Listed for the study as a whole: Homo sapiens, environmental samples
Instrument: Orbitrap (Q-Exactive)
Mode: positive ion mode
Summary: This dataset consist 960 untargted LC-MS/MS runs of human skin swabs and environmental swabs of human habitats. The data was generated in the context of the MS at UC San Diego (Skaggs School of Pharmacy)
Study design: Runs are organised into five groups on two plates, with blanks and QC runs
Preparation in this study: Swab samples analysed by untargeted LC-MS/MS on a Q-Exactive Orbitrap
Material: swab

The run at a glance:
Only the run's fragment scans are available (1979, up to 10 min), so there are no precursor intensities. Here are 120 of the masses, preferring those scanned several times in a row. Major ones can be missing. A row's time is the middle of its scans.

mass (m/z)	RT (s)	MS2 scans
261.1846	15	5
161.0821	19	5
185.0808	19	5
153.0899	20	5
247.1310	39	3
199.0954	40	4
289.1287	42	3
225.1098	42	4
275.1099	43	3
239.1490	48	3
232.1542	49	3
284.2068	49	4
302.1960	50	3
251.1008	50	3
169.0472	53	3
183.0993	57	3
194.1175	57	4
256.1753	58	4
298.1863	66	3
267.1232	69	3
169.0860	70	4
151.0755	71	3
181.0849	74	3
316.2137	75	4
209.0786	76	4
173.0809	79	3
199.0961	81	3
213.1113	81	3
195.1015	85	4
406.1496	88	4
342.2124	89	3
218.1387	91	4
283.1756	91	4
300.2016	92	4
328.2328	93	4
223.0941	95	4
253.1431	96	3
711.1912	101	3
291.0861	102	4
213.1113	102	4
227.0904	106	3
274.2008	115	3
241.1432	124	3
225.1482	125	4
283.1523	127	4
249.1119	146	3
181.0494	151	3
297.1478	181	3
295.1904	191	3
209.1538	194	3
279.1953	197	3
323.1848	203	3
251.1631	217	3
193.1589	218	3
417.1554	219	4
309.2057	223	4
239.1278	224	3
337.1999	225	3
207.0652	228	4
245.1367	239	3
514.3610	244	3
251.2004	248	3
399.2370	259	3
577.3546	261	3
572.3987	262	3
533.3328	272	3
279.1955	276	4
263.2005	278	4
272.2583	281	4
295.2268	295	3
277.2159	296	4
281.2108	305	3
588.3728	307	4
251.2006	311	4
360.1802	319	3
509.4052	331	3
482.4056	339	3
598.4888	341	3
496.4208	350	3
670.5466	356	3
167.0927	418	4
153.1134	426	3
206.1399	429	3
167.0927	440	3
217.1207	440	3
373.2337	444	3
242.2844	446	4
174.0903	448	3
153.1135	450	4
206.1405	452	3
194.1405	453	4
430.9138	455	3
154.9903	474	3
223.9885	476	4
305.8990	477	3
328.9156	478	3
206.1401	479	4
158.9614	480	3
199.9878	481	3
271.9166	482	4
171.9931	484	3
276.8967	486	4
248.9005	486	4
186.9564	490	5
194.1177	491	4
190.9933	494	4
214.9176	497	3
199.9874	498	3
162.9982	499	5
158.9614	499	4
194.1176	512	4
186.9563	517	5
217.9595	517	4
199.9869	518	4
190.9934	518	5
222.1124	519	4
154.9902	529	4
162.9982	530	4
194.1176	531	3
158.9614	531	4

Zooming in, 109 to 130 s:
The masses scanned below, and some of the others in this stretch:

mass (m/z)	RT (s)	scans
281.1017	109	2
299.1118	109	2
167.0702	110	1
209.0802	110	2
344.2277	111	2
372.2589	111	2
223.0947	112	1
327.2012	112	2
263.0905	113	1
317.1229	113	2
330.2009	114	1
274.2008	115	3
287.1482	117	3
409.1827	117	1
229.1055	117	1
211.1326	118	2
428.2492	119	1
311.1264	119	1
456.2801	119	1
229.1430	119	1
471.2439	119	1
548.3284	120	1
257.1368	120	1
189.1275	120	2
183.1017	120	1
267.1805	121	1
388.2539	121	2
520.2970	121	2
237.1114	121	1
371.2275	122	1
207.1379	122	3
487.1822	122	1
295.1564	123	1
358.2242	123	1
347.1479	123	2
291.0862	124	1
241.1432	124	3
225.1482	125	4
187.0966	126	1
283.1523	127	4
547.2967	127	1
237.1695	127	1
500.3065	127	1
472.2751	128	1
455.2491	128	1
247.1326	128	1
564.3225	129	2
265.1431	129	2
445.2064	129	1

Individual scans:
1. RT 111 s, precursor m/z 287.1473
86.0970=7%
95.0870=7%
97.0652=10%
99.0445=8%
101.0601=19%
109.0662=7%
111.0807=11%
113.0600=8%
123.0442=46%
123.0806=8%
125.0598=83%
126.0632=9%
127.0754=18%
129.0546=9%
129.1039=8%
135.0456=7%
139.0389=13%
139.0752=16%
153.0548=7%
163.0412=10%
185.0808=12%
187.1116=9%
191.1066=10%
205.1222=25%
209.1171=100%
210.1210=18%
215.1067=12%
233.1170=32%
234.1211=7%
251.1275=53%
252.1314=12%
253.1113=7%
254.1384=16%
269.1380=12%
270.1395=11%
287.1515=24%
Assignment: Likely formula C14H22O6 ([M+H]+, ion C14H23O6+).
Annotated peaks:
97.0652 C6H9O+
99.0445 C5H7O2+
101.0601 C5H9O2+
111.0807 C7H11O+
113.0600 C6H9O2+
123.0442 C7H7O2+
125.0598 C7H9O2+
127.0754 C7H11O2+
129.0546 C6H9O3+
139.0389 C7H7O3+
139.0752 C8H11O2+
153.0548 C8H9O3+
185.0808 C9H13O4+
187.1116 C13H15O+
191.1066 C12H15O2+
205.1222 C13H17O2+
209.1171 C12H17O3+
215.1067 C14H15O2+
233.1170 C14H17O3+
251.1275 C14H19O4+
269.1380 C14H21O5+
287.1515 C14H23O6+ precursor

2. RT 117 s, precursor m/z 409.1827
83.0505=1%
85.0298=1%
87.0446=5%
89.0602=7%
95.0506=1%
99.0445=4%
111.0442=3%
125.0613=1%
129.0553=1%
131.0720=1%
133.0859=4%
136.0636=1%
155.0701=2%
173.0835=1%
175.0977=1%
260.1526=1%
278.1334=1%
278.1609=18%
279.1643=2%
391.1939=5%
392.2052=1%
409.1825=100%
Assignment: Small ions: 133.0859 C6H13O3+, 111.0442 C6H7O2+, 99.0445 C5H7O2+, 89.0602 C4H9O2+, 87.0446 C4H7O2+. Often a marker: 133.0859 (polyethylene glycol unit), 89.0602 (polyethylene glycol unit); isomers are possible. Formula: undetermined. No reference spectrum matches.

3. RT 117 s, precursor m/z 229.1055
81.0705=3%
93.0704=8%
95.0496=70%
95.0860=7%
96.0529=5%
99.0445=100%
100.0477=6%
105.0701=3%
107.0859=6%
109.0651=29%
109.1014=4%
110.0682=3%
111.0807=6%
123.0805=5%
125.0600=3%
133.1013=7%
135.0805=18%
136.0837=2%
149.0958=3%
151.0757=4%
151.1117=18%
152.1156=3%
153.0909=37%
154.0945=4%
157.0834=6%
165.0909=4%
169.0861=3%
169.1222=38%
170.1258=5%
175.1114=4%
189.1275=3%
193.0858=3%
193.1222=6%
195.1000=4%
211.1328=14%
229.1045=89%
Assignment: Ion formula probably C9H18NaO5+. The call may need more than this one scan.
Annotated peaks:
93.0704 C7H9+
95.0496 C6H7O+
95.0860 C7H11+
99.0445 C5H7O2+
107.0859 C8H11+
109.0651 C7H9O+
111.0807 C7H11O+
135.0805 C9H11O+
151.0757 C9H11O2+
153.0909 C9H13O2+
157.0834 C6H14NaO3+
229.1045 C9H18NaO5+ precursor

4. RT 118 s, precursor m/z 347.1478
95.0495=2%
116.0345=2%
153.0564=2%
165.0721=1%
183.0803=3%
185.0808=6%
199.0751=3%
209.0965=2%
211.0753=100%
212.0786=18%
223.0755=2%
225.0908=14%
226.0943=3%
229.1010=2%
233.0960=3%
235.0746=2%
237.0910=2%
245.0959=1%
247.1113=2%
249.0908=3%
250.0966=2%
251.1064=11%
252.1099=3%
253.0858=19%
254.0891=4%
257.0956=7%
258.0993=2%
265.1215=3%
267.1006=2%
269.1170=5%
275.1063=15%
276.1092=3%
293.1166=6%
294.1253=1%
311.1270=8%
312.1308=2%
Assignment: Tentatively Oc1ccc2cc1-c1cc(ccc1O)CC(O)C(O)CC(O)C(O)C2 or a related isomer (C19H22O6, [M+H]+).
Annotated peaks:
185.0808 C9H13O4+
211.0753 C14H11O2+
225.0908 C15H13O2+
251.1064 C17H15O2+
253.0858 C16H13O3+
257.0956 C19H13O+
269.1170 C17H17O3+
275.1063 C19H15O2+
293.1166 C19H17O3+
311.1270 C19H19O4+
Chance of each structure for C19H22O6 [M+H]+:
Oc1ccc2cc1-c1cc(ccc1O)CC(O)C(O)CC(O)C(O)C2 (0.35)
Oc1ccc2cc1-c1cc(ccc1O)CC(O)C(O)C(O)CC(O)C2 (0.11)
not listed (0.54)

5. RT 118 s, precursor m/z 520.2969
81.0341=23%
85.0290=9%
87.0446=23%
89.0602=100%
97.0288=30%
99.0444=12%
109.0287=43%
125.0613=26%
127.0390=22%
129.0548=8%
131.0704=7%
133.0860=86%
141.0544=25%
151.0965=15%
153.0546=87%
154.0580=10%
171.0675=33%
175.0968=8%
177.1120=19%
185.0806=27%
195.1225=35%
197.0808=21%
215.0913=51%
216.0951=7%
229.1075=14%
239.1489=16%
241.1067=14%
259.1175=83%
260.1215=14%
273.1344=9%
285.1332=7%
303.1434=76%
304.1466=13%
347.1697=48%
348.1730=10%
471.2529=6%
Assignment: Ion formula probably C21H46NO13+. Likely class: Organooxygen compounds.
Annotated peaks:
81.0341 C5H5O+
85.0290 C4H5O2+
87.0446 C4H7O2+
89.0602 C4H9O2+
97.0288 C5H5O2+
99.0444 C5H7O2+
109.0287 C6H5O2+
127.0390 C6H7O3+
129.0548 C6H9O3+
131.0704 C6H11O3+
133.0860 C6H13O3+
141.0544 C7H9O3+
151.0965 C6H15O4+
153.0546 C8H9O3+
171.0675 C11H9NO+•
175.0968 C8H15O4+
177.1120 C8H17O4+
185.0806 C9H13O4+
195.1225 C8H19O5+
197.0808 C10H13O4+
215.0913 C10H15O5+
229.1075 C11H17O5+
239.1489 C10H23O6+
241.1067 C12H17O5+
259.1175 C12H19O6+
273.1344 C13H21O6+
285.1332 C14H21O6+

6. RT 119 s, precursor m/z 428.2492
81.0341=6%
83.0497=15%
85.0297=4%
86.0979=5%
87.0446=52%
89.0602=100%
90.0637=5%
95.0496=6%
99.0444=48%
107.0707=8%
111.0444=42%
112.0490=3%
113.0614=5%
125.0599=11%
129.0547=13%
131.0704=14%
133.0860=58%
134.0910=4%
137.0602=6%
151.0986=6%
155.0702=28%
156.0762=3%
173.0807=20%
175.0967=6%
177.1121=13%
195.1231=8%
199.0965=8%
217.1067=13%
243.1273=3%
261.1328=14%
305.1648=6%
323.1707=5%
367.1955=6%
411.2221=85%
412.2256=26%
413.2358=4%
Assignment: Likely formula C18H34O10 ([M+NH4]+, ion C18H38NO10+).
Annotated peaks:
81.0341 C5H5O+
83.0497 C5H7O+
87.0446 C4H7O2+
89.0602 C4H9O2+
95.0496 C6H7O+
99.0444 C5H7O2+
107.0707 C4H11O3+
111.0444 C6H7O2+
125.0599 C7H9O2+
129.0547 C6H9O3+
131.0704 C6H11O3+
133.0860 C6H13O3+
137.0602 C8H9O2+
155.0702 C8H11O3+
173.0807 C8H13O4+
175.0967 C8H15O4+
177.1121 C8H17O4+
195.1231 C8H19O5+
199.0965 C10H15O4+
217.1067 C10H17O5+
323.1707 C14H27O8+
367.1955 C16H31O9+
411.2221 C18H35O10+

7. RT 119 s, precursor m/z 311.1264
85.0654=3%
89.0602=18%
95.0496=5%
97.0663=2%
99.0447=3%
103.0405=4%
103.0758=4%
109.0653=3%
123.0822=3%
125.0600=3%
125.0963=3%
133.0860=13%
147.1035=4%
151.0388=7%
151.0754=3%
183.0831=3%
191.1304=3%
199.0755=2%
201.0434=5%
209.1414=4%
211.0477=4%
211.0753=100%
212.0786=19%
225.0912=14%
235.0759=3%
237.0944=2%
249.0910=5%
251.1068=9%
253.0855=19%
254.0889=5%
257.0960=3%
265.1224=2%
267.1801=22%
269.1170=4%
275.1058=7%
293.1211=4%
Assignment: Appears at about the same time as scan 4, and the two masses fit one molecule, C19H22O6, as [M+H]+ there and [M+H-2H2O]+ here. From this scan alone: Formula candidates: C11H23N2O6S+ 0.64; C19H19O4+ 0.23. The first would be C11H22N2O6S as [M+H]+. If C11H23N2O6S+: assigned ions: 275.1058 C11H19N2O4S+, 269.1170 C9H21N2O5S+, 253.0855 C8H17N2O5S+, 251.1068 C9H19N2O4S+, 249.0910 C9H17N2O4S+, 225.0912 C7H17N2O4S+, 211.0753 C6H15N2O4S+, 201.0434 C5H13O6S+, 151.0388 C8H7O3+, 133.0860 C6H13O3+, 103.0758 C5H11O2+, 95.0496 C6H7O+, 89.0602 C4H9O2+. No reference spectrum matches.

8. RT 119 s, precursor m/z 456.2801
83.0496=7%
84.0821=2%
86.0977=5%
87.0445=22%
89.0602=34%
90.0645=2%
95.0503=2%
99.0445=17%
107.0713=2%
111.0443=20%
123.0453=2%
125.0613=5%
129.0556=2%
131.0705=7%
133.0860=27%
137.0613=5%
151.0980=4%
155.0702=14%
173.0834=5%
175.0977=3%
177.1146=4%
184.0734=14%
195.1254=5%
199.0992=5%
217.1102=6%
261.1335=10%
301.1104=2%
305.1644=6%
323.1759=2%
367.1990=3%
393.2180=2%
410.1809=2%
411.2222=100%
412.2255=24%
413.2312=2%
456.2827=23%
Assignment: Losses from the precursor: C2H7N to 411.2222. Small ions: 155.0702 C8H11O3+, 133.0860 C6H13O3+, 131.0705 C6H11O3+, 111.0443 C6H7O2+, 99.0445 C5H7O2+, 89.0602 C4H9O2+, 87.0445 C4H7O2+, 83.0496 C5H7O+. Often a marker: 133.0860 (polyethylene glycol unit), 89.0602 (polyethylene glycol unit); isomers are possible. Formula candidates: C20H42NO10+ 0.50. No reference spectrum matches.

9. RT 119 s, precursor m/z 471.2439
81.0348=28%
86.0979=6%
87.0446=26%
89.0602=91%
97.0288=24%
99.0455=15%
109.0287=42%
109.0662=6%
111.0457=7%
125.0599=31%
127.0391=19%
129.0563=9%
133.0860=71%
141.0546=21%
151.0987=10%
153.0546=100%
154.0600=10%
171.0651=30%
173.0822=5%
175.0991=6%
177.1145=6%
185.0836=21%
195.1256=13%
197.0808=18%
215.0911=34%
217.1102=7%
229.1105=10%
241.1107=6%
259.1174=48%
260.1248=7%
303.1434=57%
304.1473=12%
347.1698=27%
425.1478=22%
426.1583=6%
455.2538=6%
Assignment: Likely formula C20H38O12 ([M+H]+, ion C20H39O12+).
Annotated peaks:
87.0446 C4H7O2+
89.0602 C4H9O2+
97.0288 C5H5O2+
109.0287 C6H5O2+
125.0599 C7H9O2+
127.0391 C6H7O3+
133.0860 C6H13O3+
141.0546 C7H9O3+
153.0546 C8H9O3+
171.0651 C8H11O4+
197.0808 C10H13O4+
215.0911 C10H15O5+
259.1174 C12H19O6+

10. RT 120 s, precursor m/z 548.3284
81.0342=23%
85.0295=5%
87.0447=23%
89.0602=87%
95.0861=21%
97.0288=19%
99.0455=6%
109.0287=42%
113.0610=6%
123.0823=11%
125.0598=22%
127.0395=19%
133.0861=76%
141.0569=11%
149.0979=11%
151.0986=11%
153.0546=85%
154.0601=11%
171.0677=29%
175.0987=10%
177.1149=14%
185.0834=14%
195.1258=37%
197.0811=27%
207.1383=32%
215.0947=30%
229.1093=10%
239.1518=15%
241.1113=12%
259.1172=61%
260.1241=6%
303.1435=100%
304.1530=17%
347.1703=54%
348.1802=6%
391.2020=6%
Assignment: Ion formula probably C23H50NO13+.
Annotated peaks:
81.0342 C5H5O+
85.0295 C4H5O2+
87.0447 C4H7O2+
89.0602 C4H9O2+
95.0861 C7H11+
97.0288 C5H5O2+
109.0287 C6H5O2+
125.0598 C7H9O2+
127.0395 C6H7O3+
133.0861 C6H13O3+
151.0986 C9H13NO+•
153.0546 C8H9O3+
171.0677 C11H9NO+•
175.0987 C11H13NO+•
177.1149 C11H15NO+•
185.0834 C12H11NO+•
195.1258 C11H17NO2+•
197.0811 C10H13O4+
207.1383 C13H19O2+
215.0947 C13H13NO2+•
239.1518 C13H21NO3+•
259.1172 C12H19O6+

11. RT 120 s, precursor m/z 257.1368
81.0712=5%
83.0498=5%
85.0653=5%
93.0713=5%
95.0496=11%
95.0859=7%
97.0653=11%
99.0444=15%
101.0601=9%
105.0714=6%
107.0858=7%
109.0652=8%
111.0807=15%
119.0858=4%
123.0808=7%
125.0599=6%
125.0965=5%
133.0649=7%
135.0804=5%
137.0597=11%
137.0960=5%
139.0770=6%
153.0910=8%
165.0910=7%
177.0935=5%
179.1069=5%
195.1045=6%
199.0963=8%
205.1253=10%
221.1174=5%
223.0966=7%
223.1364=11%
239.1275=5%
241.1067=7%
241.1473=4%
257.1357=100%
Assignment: Losses from the precursor: H2O to 239.1275. Small ions: 137.0960 C9H13O+, 135.0804 C9H11O+, 125.0599 C7H9O2+, 119.0858 C9H11+, 111.0807 C7H11O+, 109.0652 C7H9O+, 107.0858 C8H11+, 101.0601 C5H9O2+, 99.0444 C5H7O2+, 97.0653 C6H9O+, 95.0859 C7H11+, 95.0496 C6H7O+, 85.0653 C5H9O+. Formula: undetermined. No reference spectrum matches.

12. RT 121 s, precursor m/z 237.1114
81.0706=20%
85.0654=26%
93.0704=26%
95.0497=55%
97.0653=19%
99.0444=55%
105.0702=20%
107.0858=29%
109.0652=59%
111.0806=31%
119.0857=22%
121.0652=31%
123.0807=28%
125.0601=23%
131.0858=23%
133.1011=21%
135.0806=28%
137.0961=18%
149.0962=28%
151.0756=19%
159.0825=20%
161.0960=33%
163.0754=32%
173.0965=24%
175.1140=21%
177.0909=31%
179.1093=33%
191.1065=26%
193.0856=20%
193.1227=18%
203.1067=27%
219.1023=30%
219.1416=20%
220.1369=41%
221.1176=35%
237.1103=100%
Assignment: Losses from the precursor: H2O to 219.1023, CH2O2 to 191.1065, C2H4O2 to 177.0909, CH2O2 + H2O to 173.0965. Formula candidates: C13H17O4+ 0.87. The first would be C13H16O4 as [M+H]+. If C13H17O4+: fragments: 219.1023 C13H15O3+, 193.1227 C12H17O2+, 193.0856 C11H13O3+, 191.1065 C12H15O2+, 177.0909 C11H13O2+, 173.0965 C12H13O+, 163.0754 C10H11O2+, 161.0960 C11H13O+, 151.0756 C9H11O2+, 149.0962 C10H13O+, 137.0961 C9H13O+, 135.0806 C9H11O+, 133.1011 C10H13+, 131.0858 C10H11+, 125.0601 C7H9O2+, 121.0652 C8H9O+, 119.0857 C9H11+, 111.0806 C7H11O+, 109.0652 C7H9O+, 107.0858 C8H11+, 105.0702 C8H9+, 99.0444 C5H7O2+, 97.0653 C6H9O+, 95.0497 C6H7O+, 93.0704 C7H9+, 85.0654 C5H9O+, 81.0706 C6H9+. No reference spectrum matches. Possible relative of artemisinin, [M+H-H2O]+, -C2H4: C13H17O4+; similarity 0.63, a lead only.

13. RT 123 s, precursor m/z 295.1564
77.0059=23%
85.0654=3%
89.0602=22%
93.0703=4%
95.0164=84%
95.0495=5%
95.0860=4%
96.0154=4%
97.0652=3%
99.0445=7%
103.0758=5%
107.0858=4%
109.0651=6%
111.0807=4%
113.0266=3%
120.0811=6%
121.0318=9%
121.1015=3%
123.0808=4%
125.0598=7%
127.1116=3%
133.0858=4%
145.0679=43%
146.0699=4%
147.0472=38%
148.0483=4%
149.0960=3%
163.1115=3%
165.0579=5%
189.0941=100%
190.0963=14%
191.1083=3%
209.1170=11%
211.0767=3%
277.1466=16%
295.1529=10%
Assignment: Losses from the precursor: H2O to 277.1466. Formula candidates: C13H27O5S+ 0.74. The first would be C13H26O5S as [M+H]+. If C13H27O5S+: assigned product ions: 277.1466 C13H25O4S+, 209.1170 C12H17O3+, 189.0941 C9H17O2S+, 165.0579 C6H13O3S+, 147.0472 C6H11O2S+, 145.0679 C7H13OS+, 133.0858 C6H13O3+, 125.0598 C7H9O2+, 121.0318 C4H9O2S+, 109.0651 C7H9O+, 107.0858 C8H11+, 103.0758 C5H11O2+, 99.0445 C5H7O2+, 95.0860 C7H11+, 95.0495 C6H7O+, 95.0164 C2H7O2S+, 93.0703 C7H9+, 89.0602 C4H9O2+, 77.0059 C2H5OS+. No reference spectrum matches.

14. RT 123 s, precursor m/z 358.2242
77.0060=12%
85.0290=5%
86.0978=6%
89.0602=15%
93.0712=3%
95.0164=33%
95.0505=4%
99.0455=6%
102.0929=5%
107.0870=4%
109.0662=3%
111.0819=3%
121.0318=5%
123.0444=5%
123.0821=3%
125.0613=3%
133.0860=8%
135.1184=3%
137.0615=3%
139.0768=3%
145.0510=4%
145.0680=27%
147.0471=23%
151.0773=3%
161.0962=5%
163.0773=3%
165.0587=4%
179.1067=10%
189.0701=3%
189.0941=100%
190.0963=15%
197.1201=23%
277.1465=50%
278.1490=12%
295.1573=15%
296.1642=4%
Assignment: Small ions: 133.0860 C6H13O3+, 89.0602 C4H9O2+. Often a marker: 89.0602 (polyethylene glycol unit); isomers are possible. Formula: undetermined. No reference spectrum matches.

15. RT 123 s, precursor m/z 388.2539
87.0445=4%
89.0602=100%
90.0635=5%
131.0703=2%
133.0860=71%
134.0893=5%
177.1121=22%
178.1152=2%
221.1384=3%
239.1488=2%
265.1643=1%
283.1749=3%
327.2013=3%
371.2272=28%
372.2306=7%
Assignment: C16H34O9, seen as [M+NH4]+; assigned to Octaethylene glycol, OCCOCCOCCOCCOCCOCCOCCOCCO. Likely class: Organooxygen compounds.
Annotated peaks:
89.0602 C4H9O2+ from *CCOCCO
133.0860 C6H13O3+ from *CCOCCOCCO
177.1121 C8H17O4+ from *CCOCCOCCOCCO
371.2272 C16H35O9+
Chance of each structure for C16H34O9 [M+NH4]+:
Octaethylene glycol, OCCOCCOCCOCCOCCOCCOCCOCCO (0.90)
not listed (0.10)

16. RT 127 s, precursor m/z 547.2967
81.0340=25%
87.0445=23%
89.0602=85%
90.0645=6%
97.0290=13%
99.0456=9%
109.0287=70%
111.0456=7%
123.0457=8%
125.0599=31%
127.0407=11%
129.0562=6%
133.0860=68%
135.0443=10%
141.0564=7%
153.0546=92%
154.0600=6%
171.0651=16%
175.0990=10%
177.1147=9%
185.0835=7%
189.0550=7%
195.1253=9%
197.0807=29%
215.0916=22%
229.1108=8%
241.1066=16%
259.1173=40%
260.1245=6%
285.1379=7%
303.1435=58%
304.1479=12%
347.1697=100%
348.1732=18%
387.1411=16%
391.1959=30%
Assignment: Ion formula probably C23H47O14+. Another ion of the same compound would help confirm this.
Annotated peaks:
81.0340 C5H5O+
87.0445 C4H7O2+
89.0602 C4H9O2+
97.0290 C5H5O2+
109.0287 C6H5O2+
125.0599 C7H9O2+
133.0860 C6H13O3+
135.0443 C8H7O2+
153.0546 C8H9O3+
171.0651 C8H11O4+
189.0550 C11H9O3+
197.0807 C10H13O4+
215.0916 C10H15O5+
241.1066 C12H17O5+
259.1173 C12H19O6+

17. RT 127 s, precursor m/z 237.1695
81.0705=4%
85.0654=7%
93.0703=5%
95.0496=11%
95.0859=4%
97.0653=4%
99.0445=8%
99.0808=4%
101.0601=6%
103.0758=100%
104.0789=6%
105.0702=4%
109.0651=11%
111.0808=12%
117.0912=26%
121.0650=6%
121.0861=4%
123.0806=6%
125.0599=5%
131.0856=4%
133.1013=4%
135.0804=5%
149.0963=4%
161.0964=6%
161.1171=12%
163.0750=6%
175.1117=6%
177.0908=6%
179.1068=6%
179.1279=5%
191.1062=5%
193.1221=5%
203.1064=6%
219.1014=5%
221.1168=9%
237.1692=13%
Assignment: Likely formula C11H24O5 ([M+H]+, ion C11H25O5+).
Annotated peaks:
81.0705 C6H9+
85.0654 C5H9O+
93.0703 C7H9+
95.0496 C6H7O+
97.0653 C6H9O+
99.0445 C5H7O2+
101.0601 C5H9O2+
103.0758 C5H11O2+
109.0651 C7H9O+
111.0808 C7H11O+
117.0912 C6H13O2+
121.0650 C8H9O+
121.0861 C5H13O3+
125.0599 C7H9O2+
133.1013 C10H13+
135.0804 C9H11O+
149.0963 C10H13O+
161.1171 C8H17O3+
179.1279 C8H19O4+
237.1692 C11H25O5+ precursor

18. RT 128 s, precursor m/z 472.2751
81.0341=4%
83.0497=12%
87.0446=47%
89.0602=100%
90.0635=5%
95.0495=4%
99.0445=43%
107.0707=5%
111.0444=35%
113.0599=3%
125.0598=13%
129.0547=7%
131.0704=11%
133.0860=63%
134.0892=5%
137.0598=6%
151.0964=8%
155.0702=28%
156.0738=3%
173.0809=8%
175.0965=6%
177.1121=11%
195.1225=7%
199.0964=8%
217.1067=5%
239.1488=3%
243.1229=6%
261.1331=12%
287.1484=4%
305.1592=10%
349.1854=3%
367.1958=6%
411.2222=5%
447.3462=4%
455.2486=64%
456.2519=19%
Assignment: Likely formula C20H38O11 ([M+NH4]+, ion C20H42NO11+).
Annotated peaks:
83.0497 C5H7O+
87.0446 C4H7O2+
89.0602 C4H9O2+
95.0495 C6H7O+
99.0445 C5H7O2+
107.0707 C4H11O3+
111.0444 C6H7O2+
125.0598 C7H9O2+
129.0547 C6H9O3+
131.0704 C6H11O3+
133.0860 C6H13O3+
137.0598 C8H9O2+
151.0964 C6H15O4+
155.0702 C8H11O3+
173.0809 C8H13O4+
175.0965 C8H15O4+
177.1121 C8H17O4+
195.1225 C8H19O5+
199.0964 C10H15O4+
217.1067 C10H17O5+
243.1229 C12H19O5+
367.1958 C16H31O9+
411.2222 C18H35O10+
455.2486 C20H39O11+
Chance of each structure for C20H38O11 [M+NH4]+:
OCCOCCOCCOCCOC1COC2C(OCCOCCOCCO)COC12 (in silico) (0.12)
OCCOCCOCCOCCOC=COC=COCCOCCOCCOCCO (in silico) (0.03)
not listed (0.85)

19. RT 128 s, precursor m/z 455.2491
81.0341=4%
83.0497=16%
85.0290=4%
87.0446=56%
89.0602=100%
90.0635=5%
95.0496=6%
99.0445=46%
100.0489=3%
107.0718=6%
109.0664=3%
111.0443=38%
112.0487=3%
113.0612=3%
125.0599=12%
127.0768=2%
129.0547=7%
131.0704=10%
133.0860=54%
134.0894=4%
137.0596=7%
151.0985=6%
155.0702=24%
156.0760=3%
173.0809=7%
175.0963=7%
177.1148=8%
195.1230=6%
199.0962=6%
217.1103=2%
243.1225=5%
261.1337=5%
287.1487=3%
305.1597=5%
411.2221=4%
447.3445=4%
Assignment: Elutes with scan 18, and the two masses fit one molecule, C20H38O11, as [M+NH4]+ there and [M+H]+ here. That would make the ion C20H39O11+.
Annotated peaks:
81.0341 C5H5O+
83.0497 C5H7O+
85.0290 C4H5O2+
87.0446 C4H7O2+
89.0602 C4H9O2+
95.0496 C6H7O+
99.0445 C5H7O2+
111.0443 C6H7O2+
125.0599 C7H9O2+
129.0547 C6H9O3+
131.0704 C6H11O3+
133.0860 C6H13O3+
137.0596 C8H9O2+
155.0702 C8H11O3+
173.0809 C8H13O4+
175.0963 C8H15O4+
195.1230 C8H19O5+
199.0962 C10H15O4+
243.1225 C12H19O5+
261.1337 C12H21O6+
305.1597 C14H25O7+

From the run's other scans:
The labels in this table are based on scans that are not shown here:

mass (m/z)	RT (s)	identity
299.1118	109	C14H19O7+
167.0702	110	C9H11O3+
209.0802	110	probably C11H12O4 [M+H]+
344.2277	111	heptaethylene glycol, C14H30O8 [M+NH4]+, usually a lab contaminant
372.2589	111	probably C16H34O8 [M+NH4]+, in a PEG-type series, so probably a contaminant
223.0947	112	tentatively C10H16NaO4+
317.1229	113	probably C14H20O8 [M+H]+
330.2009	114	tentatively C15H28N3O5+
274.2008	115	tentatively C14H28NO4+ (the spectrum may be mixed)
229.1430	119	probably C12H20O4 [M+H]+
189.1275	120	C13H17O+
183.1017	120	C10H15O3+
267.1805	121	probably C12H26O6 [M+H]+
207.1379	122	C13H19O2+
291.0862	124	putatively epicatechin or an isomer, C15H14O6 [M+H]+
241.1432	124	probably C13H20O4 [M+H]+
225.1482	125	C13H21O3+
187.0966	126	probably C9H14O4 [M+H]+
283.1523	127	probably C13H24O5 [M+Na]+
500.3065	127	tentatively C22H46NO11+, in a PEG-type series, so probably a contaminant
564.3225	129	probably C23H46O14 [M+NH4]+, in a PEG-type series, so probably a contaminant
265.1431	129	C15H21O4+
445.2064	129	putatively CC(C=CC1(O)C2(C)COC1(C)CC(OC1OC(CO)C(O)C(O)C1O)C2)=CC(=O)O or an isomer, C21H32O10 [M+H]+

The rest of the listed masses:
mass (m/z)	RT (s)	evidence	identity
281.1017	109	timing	probably [M+H-2H2O]+ of the molecule that gives 317.1229 (C14H20O8)
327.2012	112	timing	probably [M+H]+ of the molecule that gives 344.2277 (heptaethylene glycol), usually a lab contaminant
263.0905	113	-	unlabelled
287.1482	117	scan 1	probably C14H22O6 [M+H]+
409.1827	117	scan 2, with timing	probably [M+K]+ of the molecule that gives 388.2539 (Octaethylene glycol), usually a lab contaminant
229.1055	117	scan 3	tentatively C9H18NaO5+
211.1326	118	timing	probably [M+H-H2O]+ of the molecule that gives 229.1430 (C12H20O4)
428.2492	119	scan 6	probably C18H34O10 [M+NH4]+, in a PEG-type series, so probably a contaminant
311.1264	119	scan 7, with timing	probably [M+H-2H2O]+ of the molecule that gives 347.1479 (tentatively Oc1ccc2cc1-c1cc(ccc1O)CC(O)C(O)CC(O)C(O)C2 or an isomer)
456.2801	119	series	probably a PEG-type polymer or detergent, in a series 44.026 Da apart in neutral mass
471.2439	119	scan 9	probably C20H38O12 [M+H]+
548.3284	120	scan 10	tentatively C23H50NO13+
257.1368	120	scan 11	unlabelled
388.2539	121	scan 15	Octaethylene glycol, C16H34O9 [M+NH4]+, usually a lab contaminant
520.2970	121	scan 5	tentatively C21H46NO13+, in a PEG-type series, so probably a contaminant
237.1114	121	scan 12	unlabelled
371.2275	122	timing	probably [M+H]+ of the molecule that gives 388.2539 (Octaethylene glycol), usually a lab contaminant
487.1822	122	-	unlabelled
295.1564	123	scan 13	unlabelled
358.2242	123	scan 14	unlabelled
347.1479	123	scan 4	tentatively Oc1ccc2cc1-c1cc(ccc1O)CC(O)C(O)CC(O)C(O)C2 or an isomer, C19H22O6 [M+H]+
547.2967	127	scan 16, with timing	probably [M+H]+ of the molecule that gives 564.3225 (C23H46O14), in a PEG-type series, so probably a contaminant
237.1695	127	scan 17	probably C11H24O5 [M+H]+
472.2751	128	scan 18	probably C20H38O11 [M+NH4]+, in a PEG-type series, so probably a contaminant
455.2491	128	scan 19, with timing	probably [M+H]+ of the molecule that gives 472.2751 (C20H38O11), in a PEG-type series, so probably a contaminant
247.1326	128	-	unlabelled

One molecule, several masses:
- At 111 s, 2 masses probably come from one molecule, heptaethylene glycol (C14H30O8), usually a lab contaminant: 344.2277 [M+NH4]+ and 327.2012 [M+H]+.
- At 113 s, 2 masses probably come from one molecule, C14H20O8: 317.1229 [M+H]+ and 281.1017 [M+H-2H2O]+.
- At 119 s, 2 masses probably come from one molecule, C12H20O4: 229.1430 [M+H]+ and 211.1326 [M+H-H2O]+.
- At 121 s, 3 masses probably come from one molecule, Octaethylene glycol (C16H34O9), usually a lab contaminant: 388.2539 [M+NH4]+, 371.2275 [M+H]+ and 409.1827 [M+K]+.
- At 123 s, 2 masses probably come from one molecule, tentatively Oc1ccc2cc1-c1cc(ccc1O)CC(O)C(O)CC(O)C(O)C2 or an isomer (C19H22O6): 347.1479 [M+H]+ and 311.1264 [M+H-2H2O]+.
- At 128 s, 2 masses probably come from one molecule, C20H38O11, in a PEG-type series, so probably a contaminant: 472.2751 [M+NH4]+ and 455.2491 [M+H]+.
- At 129 s, 2 masses probably come from one molecule, C23H46O14, in a PEG-type series, so probably a contaminant: 564.3225 [M+NH4]+ and 547.2967 [M+H]+.